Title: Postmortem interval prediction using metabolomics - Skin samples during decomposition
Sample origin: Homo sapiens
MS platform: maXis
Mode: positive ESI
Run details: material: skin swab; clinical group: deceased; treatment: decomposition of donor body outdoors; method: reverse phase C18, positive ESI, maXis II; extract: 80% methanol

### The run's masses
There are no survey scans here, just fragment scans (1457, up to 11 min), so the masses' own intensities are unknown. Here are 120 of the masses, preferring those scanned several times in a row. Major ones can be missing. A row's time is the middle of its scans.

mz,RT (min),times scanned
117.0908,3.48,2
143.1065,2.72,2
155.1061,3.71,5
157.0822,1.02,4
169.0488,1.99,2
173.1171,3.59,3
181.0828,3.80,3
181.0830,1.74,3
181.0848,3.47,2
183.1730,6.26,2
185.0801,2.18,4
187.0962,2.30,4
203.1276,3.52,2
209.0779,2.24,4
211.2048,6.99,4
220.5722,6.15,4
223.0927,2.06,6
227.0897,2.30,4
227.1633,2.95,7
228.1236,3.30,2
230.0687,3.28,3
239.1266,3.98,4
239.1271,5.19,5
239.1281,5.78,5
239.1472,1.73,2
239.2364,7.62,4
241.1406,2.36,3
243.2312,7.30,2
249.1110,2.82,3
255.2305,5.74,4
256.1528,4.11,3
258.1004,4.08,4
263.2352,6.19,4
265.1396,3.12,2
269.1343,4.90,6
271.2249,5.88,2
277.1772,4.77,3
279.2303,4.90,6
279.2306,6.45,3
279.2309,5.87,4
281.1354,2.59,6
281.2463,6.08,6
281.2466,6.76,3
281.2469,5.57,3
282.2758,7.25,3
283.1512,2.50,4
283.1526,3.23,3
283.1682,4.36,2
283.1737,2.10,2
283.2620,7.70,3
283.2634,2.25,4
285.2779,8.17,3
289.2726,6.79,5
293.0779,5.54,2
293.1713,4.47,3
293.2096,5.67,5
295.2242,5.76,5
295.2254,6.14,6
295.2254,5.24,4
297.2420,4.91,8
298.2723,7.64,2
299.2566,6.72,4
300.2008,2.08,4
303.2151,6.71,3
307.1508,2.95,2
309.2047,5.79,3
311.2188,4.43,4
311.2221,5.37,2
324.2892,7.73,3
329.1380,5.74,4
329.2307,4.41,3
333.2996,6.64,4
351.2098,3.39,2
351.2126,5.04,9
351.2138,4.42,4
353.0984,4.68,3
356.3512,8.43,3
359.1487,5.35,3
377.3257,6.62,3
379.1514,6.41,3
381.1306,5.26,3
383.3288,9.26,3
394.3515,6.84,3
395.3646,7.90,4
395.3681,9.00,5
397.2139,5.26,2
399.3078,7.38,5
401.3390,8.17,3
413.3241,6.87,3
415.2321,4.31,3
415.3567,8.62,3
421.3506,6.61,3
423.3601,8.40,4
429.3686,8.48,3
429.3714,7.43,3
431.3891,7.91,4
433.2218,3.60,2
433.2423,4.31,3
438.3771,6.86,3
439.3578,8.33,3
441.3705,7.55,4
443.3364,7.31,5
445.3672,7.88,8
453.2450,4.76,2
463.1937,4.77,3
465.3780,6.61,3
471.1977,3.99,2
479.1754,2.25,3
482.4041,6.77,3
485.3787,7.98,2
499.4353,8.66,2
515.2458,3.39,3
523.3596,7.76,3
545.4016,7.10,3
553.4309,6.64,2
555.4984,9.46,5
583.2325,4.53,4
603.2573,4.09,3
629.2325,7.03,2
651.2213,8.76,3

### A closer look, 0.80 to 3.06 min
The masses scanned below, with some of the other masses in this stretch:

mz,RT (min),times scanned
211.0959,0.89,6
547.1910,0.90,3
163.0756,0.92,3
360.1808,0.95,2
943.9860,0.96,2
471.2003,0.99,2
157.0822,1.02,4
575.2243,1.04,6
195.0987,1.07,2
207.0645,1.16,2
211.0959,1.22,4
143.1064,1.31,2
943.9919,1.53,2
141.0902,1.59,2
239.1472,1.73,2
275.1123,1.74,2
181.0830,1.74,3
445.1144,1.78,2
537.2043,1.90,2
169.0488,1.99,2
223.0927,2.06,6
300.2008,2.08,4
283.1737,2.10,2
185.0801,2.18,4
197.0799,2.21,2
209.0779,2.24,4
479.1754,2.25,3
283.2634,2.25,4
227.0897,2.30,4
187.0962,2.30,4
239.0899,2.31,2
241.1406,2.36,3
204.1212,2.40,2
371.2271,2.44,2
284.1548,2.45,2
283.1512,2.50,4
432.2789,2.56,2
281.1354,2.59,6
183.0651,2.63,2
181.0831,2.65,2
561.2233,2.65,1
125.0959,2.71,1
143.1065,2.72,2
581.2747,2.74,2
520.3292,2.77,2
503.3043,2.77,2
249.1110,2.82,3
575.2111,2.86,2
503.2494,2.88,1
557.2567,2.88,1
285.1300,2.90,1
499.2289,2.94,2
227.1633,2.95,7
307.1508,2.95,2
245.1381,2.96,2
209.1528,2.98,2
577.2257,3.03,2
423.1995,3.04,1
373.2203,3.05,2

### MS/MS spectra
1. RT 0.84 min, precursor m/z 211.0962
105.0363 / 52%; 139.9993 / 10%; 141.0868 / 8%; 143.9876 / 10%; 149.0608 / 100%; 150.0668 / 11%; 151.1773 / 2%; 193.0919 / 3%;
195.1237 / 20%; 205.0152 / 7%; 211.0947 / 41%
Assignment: [M+H]+ of C11H14O4, probably 2-(2-Hydroxyethoxy)ethyl benzoate, O=C(OCCOCCO)c1ccccc1. A better scan would help confirm this. Estimated probability 0.77.
Peak assignments:
  149.0608 C9H9O2+ loss of C2H6O2
  211.0947 C11H15O4+ precursor
Ranked candidates for C11H14O4 [M+H]+:
  2-(2-Hydroxyethoxy)ethyl benzoate, O=C(OCCOCCO)c1ccccc1 (0.77)
  something else (0.23)

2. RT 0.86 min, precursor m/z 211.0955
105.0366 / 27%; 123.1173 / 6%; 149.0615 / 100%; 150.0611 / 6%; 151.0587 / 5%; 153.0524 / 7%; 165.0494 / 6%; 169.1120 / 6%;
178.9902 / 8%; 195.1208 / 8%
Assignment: [M+H]+ of C11H14O4, probably 2-(2-Hydroxyethoxy)ethyl benzoate, O=C(OCCOCCO)c1ccccc1. A better scan would help confirm this. Estimated probability 0.74.
Peak assignments:
  123.1173 C9H15+ loss of C2O4
  149.0615 C9H9O2+ loss of C2H6O2
Ranked candidates for C11H14O4 [M+H]+:
  2-(2-Hydroxyethoxy)ethyl benzoate, O=C(OCCOCCO)c1ccccc1 (0.74)
  something else (0.26)

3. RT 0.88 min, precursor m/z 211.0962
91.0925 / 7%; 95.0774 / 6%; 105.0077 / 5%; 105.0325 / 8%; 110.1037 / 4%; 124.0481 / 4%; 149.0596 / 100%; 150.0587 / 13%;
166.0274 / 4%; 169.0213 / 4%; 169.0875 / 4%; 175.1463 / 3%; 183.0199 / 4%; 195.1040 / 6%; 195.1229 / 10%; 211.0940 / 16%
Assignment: [M+H]+ of C11H14O4, probably 2-(2-Hydroxyethoxy)ethyl benzoate, O=C(OCCOCCO)c1ccccc1. A better scan would help confirm this. Estimated probability 0.77.
Peak assignments:
  105.0325 C7H5O+ benzoyl
  149.0596 C9H9O2+ loss of C2H6O2
Ranked candidates for C11H14O4 [M+H]+:
  2-(2-Hydroxyethoxy)ethyl benzoate, O=C(OCCOCCO)c1ccccc1 (0.77)
  something else (0.23)

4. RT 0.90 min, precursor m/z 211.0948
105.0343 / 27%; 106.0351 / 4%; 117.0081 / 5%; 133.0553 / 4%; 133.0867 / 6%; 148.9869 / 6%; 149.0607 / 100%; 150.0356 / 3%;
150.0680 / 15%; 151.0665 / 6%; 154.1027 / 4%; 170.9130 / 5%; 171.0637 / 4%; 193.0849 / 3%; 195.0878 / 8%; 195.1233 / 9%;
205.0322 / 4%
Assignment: [M+H]+ of C11H14O4, probably 2-(2-Hydroxyethoxy)ethyl benzoate, O=C(OCCOCCO)c1ccccc1. Estimated probability 0.73. Likely class: Benzene and substituted derivatives.
Peak assignments:
  105.0343 C7H5O+ benzoyl
  149.0607 C9H9O2+ loss of C2H6O2
Ranked candidates for C11H14O4 [M+H]+:
  2-(2-Hydroxyethoxy)ethyl benzoate, O=C(OCCOCCO)c1ccccc1 (0.73)
  something else (0.27)

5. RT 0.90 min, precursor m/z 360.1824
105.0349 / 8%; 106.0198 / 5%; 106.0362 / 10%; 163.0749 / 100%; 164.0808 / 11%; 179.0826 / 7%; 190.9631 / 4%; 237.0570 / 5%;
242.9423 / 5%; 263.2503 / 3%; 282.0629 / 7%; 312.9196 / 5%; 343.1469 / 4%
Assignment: [M+NH4]+ of C20H22O5; probably Di(propylene glycol) dibenzoate, CC(COCC(C)OC(=O)c1ccccc1)OC(=O)c1ccccc1 or a near isomer. A better scan would help confirm this. Estimated probability 0.79.
Peak assignments:
  105.0349 C7H5O+
  163.0749 C10H11O2+
Ranked candidates for C20H22O5 [M+NH4]+:
  Di(propylene glycol) dibenzoate, CC(COCC(C)OC(=O)c1ccccc1)OC(=O)c1ccccc1 (0.46)
  2-(2-benzoyloxypropoxy)propyl benzoate, CC(COC(=O)c1ccccc1)OCC(C)OC(=O)c1ccccc1 (0.19)
  2-(1-benzoyloxypropan-2-yloxy)propyl benzoate, CC(COC(=O)c1ccccc1)OC(C)COC(=O)c1ccccc1 (0.09)
  3-(3-benzoyloxypropoxy)propyl benzoate, O=C(OCCCOCCCOC(=O)c1ccccc1)c1ccccc1 (0.08)
  something else (0.18)

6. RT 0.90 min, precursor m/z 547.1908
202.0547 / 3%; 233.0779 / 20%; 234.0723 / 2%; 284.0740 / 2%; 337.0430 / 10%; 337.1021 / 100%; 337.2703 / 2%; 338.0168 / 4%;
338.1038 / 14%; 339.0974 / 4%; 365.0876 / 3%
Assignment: Formula candidates: C26H31N2O11+, score 0.11.

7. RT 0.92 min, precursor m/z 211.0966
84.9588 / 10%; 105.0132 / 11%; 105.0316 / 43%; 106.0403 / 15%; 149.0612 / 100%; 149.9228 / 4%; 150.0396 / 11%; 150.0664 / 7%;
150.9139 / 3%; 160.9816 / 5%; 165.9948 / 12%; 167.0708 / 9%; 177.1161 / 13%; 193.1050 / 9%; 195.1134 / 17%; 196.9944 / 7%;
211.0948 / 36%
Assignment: Composition C11H15O4+; not identified further. A better scan would help confirm this.

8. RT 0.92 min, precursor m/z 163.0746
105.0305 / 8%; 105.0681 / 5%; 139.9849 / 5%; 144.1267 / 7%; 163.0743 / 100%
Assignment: Best ion formula, uncertain: C10H11O2+. May be an in-source fragment.

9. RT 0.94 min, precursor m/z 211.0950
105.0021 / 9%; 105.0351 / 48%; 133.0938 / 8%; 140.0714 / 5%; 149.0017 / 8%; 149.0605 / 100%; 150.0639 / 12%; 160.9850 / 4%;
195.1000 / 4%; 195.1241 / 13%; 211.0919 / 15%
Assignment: [M+H]+ of C11H14O4, probably 2-(2-Hydroxyethoxy)ethyl benzoate, O=C(OCCOCCO)c1ccccc1. A better scan would help confirm this. Estimated probability 0.77.
Peak assignments:
  105.0351 C7H5O+ benzoyl
  149.0605 C9H9O2+ loss of C2H6O2
Ranked candidates for C11H14O4 [M+H]+:
  2-(2-Hydroxyethoxy)ethyl benzoate, O=C(OCCOCCO)c1ccccc1 (0.77)
  something else (0.23)

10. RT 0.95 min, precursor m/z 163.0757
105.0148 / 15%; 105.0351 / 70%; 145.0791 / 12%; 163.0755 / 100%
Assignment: Best ion formula, uncertain: C10H11O2+. May be an in-source fragment. Estimated probability 0.62.
Peak assignments:
  105.0351 C7H5O+ loss of C3H6O
  163.0755 C10H11O2+ precursor

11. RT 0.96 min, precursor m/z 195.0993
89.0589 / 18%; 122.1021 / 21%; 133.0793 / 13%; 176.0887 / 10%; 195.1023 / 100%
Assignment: Best ion formula, uncertain: C11H15O3+. A better scan would help confirm this.

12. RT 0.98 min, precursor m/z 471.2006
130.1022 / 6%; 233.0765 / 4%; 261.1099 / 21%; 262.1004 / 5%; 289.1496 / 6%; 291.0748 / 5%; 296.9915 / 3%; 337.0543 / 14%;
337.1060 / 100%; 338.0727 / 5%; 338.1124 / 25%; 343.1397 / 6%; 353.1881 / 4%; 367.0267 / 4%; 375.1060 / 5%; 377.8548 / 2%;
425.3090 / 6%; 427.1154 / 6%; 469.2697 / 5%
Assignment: Ion C24H32NaO8+, likely [M+Na]+ of C24H32O8; structure open. A better scan would help confirm this. Estimated probability 0.74.
Peak assignments:
  337.1060 C18H18NaO5+

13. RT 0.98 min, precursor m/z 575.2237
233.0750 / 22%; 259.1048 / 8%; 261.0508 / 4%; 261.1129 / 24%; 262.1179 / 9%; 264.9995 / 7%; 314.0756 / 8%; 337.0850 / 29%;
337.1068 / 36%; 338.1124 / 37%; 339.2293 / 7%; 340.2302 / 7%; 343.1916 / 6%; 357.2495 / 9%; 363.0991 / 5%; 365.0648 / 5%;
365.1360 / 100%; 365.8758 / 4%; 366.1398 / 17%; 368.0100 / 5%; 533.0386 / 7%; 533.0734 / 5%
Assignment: Ion C31H36NaO9+, likely [M+Na]+ of C31H36O9; structure open. A better scan would help confirm this. Estimated probability 0.74.
Peak assignments:
  259.1048 C8H19O9+
  261.0508 C15H10NaO3+
  261.1129 C15H17O4+
  337.0850 C21H14NaO3+

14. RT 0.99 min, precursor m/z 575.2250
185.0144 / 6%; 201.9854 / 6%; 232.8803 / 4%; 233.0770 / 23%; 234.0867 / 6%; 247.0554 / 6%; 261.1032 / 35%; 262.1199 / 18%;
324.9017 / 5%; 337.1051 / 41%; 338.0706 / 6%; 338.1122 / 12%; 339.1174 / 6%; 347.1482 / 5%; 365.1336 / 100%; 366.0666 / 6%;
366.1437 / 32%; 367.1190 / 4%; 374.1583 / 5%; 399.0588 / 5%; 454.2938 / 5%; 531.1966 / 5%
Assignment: Ion C31H36NaO9+, likely [M+Na]+ of C31H36O9; structure open. Estimated probability 0.75.
Peak assignments:
  233.0770 C11H14NaO4+
  339.1174 C18H20NaO5+
  365.1336 C20H22NaO5+

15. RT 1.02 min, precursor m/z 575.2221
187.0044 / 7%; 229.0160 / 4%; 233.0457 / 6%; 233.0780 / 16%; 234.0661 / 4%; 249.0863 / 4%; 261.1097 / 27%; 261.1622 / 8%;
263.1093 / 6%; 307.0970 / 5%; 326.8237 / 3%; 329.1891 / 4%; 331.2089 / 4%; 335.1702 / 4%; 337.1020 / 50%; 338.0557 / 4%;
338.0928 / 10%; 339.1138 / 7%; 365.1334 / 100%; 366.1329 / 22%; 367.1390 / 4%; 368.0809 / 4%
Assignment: Ion C31H36NaO9+, likely [M+Na]+ of C31H36O9; structure open. Estimated probability 0.75.
Peak assignments:
  233.0457 C12H9O5+
  233.0780 C11H14NaO4+
  249.0863 C15H14NaO2+
  337.1020 C18H18NaO5+
  365.1334 C20H22NaO5+

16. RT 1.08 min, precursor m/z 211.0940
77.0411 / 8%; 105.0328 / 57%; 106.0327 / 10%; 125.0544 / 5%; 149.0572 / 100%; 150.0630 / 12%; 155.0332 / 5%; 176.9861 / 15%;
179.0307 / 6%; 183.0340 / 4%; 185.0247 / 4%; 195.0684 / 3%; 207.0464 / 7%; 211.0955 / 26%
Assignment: Composition C11H15O4+; not identified further. A better scan would help confirm this. Some main peaks are unassigned, so the spectrum may be mixed.

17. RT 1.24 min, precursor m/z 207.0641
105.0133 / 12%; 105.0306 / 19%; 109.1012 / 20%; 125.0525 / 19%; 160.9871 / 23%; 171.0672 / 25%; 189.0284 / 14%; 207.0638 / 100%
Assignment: Best ion formula, uncertain: C9H12NaO4+. A better scan would help confirm this.

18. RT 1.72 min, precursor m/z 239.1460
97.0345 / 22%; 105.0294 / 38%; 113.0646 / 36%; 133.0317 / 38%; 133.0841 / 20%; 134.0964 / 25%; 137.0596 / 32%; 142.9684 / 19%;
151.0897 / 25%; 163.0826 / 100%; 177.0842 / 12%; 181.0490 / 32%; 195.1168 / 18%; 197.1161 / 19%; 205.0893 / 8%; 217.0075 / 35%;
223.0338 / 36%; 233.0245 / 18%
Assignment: Best ion formula, uncertain: C10H23O6+. A better scan would help confirm this.

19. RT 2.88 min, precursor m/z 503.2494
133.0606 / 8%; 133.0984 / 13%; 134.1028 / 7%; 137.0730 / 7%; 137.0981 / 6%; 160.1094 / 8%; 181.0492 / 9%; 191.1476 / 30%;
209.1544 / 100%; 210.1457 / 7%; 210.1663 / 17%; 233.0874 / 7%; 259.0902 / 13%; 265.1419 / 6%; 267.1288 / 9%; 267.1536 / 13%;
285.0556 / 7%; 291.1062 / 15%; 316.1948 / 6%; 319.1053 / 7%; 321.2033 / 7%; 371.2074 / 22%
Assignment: Ion C24H39O11+, likely [M+H]+ of C24H38O11; structure open. Estimated probability 0.83.
Peak assignments:
  181.0492 C9H9O4+
  209.1544 C13H21O2+
  265.1419 C15H21O4+
  291.1062 C12H19O8+
  319.1053 C13H19O9+
  321.2033 C19H29O4+
  371.2074 C19H31O7+

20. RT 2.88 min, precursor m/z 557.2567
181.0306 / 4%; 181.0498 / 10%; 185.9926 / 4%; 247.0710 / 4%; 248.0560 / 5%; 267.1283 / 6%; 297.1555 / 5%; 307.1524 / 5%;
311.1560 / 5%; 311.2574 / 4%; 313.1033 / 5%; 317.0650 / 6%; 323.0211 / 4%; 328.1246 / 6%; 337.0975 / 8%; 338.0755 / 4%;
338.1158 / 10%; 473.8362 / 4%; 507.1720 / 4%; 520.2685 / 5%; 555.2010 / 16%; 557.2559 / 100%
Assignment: Best ion formula, uncertain: C25H42NaO12+. Another ion of the same compound would help confirm this.

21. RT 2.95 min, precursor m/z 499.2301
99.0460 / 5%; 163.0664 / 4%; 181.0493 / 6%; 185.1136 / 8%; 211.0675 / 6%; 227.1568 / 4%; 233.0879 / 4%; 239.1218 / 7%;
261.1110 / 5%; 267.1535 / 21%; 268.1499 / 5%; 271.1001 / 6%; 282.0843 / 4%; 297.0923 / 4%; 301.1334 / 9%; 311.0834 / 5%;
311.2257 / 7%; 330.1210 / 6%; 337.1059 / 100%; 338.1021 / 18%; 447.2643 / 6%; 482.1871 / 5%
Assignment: Best ion formula, uncertain: C26H36NaO8+. Another ion of the same compound would help confirm this. Estimated probability 0.70.
Peak assignments:
  181.0493 C9H9O4+
  185.1136 C8H18NaO3+
  297.0923 C12H18NaO7+
  337.1059 C18H18NaO5+

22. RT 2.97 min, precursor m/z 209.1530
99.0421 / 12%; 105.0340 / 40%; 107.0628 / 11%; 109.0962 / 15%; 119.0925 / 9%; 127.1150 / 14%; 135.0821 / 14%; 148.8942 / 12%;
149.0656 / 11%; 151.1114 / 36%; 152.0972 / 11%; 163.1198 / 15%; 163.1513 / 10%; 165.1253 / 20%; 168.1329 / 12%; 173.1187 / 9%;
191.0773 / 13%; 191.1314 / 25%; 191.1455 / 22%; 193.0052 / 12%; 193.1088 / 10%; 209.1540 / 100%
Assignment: Composition C13H21O2+; not identified further.

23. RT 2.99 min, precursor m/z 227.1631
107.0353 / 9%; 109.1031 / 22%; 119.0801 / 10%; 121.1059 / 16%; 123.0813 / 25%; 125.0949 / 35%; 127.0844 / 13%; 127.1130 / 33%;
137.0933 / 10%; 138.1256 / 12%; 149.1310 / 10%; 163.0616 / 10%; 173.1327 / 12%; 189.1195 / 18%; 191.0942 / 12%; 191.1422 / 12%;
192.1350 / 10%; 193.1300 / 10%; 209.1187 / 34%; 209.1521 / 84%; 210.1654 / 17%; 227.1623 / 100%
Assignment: Best ion formula, uncertain: C13H23O3+.

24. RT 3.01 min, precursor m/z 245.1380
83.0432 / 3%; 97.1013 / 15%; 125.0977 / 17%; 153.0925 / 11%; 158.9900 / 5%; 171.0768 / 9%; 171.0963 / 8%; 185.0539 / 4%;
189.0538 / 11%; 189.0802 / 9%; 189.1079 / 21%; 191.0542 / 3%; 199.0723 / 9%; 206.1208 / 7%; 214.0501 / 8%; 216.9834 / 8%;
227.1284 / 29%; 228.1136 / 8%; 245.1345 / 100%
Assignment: Mass differences fit NH3 to 228.1136, H2O to 227.1284. Fragments with one fitting formula: 125.0977 C8H13O+, 97.1013 C7H13+.

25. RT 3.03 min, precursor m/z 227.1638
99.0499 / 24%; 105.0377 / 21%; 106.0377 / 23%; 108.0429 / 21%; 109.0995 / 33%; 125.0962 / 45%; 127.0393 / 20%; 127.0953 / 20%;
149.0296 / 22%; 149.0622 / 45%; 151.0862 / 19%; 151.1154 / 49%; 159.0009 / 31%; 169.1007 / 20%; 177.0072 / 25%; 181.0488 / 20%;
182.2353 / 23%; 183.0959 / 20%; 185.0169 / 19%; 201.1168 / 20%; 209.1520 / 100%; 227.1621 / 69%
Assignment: Best ion formula, uncertain: C13H23O3+. Some main peaks are unassigned, so the spectrum may be mixed.

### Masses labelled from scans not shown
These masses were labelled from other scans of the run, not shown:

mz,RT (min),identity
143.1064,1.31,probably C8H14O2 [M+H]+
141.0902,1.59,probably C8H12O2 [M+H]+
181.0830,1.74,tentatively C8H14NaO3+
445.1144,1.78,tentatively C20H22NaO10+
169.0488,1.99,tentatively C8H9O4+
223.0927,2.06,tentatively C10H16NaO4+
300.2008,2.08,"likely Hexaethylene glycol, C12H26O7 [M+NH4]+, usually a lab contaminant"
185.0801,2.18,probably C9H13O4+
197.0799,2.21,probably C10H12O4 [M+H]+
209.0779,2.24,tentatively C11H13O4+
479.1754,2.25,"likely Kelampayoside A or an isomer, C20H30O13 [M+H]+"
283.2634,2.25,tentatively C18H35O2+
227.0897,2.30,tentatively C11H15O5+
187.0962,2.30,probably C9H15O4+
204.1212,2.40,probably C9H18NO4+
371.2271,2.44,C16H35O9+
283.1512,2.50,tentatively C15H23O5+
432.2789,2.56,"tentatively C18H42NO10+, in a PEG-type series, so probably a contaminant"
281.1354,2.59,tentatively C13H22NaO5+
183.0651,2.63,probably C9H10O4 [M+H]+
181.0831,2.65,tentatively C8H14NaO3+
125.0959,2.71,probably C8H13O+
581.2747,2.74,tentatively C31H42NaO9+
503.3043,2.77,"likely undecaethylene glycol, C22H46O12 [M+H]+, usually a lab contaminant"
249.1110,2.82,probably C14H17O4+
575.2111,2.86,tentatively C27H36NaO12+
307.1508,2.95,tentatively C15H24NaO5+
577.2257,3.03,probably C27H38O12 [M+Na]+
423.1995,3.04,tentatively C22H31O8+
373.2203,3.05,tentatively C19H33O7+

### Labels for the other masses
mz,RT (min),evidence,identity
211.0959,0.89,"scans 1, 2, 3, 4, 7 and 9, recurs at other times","likely 2-(2-Hydroxyethoxy)ethyl benzoate, C11H14O4 [M+H]+, usually a lab contaminant (perhaps background, or a peak's tail)"
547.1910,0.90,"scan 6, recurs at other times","unknown (perhaps background, or a peak's tail)"
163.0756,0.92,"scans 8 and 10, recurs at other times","tentatively C10H11O2+ (perhaps background, or a peak's tail)"
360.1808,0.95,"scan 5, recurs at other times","likely Di(propylene glycol) dibenzoate or an isomer, C20H22O5 [M+NH4]+, usually a lab contaminant (perhaps background, or a peak's tail)"
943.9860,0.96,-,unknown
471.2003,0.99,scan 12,probably C24H32O8 [M+Na]+
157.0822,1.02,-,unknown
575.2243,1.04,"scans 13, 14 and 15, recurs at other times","probably C31H36O9 [M+Na]+ (perhaps background, or a peak's tail)"
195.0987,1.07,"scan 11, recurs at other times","tentatively C11H15O3+ (perhaps background, or a peak's tail)"
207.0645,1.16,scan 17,tentatively C9H12NaO4+
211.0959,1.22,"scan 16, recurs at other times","probably C11H15O4+ (the spectrum may be mixed) (perhaps background, or a peak's tail)"
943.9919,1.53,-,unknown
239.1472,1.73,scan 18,tentatively C10H23O6+
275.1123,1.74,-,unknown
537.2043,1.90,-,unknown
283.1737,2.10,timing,"probably [M+H]+ of the molecule that gives 300.2008 (likely Hexaethylene glycol), usually a lab contaminant"
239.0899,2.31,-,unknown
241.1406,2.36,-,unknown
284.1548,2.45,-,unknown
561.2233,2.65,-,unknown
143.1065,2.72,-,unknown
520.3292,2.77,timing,"probably [M+NH4]+ of the molecule that gives 503.3043 (likely undecaethylene glycol), usually a lab contaminant"
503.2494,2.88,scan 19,probably C24H38O11 [M+H]+
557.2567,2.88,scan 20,tentatively C25H42NaO12+
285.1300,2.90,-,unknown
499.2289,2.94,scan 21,tentatively C26H36NaO8+
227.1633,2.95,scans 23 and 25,tentatively C13H23O3+
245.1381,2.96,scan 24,unknown
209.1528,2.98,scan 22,probably C13H21O2+

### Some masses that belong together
- At 2.08 min, 2 masses probably come from one molecule, likely Hexaethylene glycol (C12H26O7), usually a lab contaminant: 300.2008 [M+NH4]+ and 283.1737 [M+H]+.
- At 2.77 min, 2 masses probably come from one molecule, likely undecaethylene glycol (C22H46O12), usually a lab contaminant: 503.3043 [M+H]+ and 520.3292 [M+NH4]+.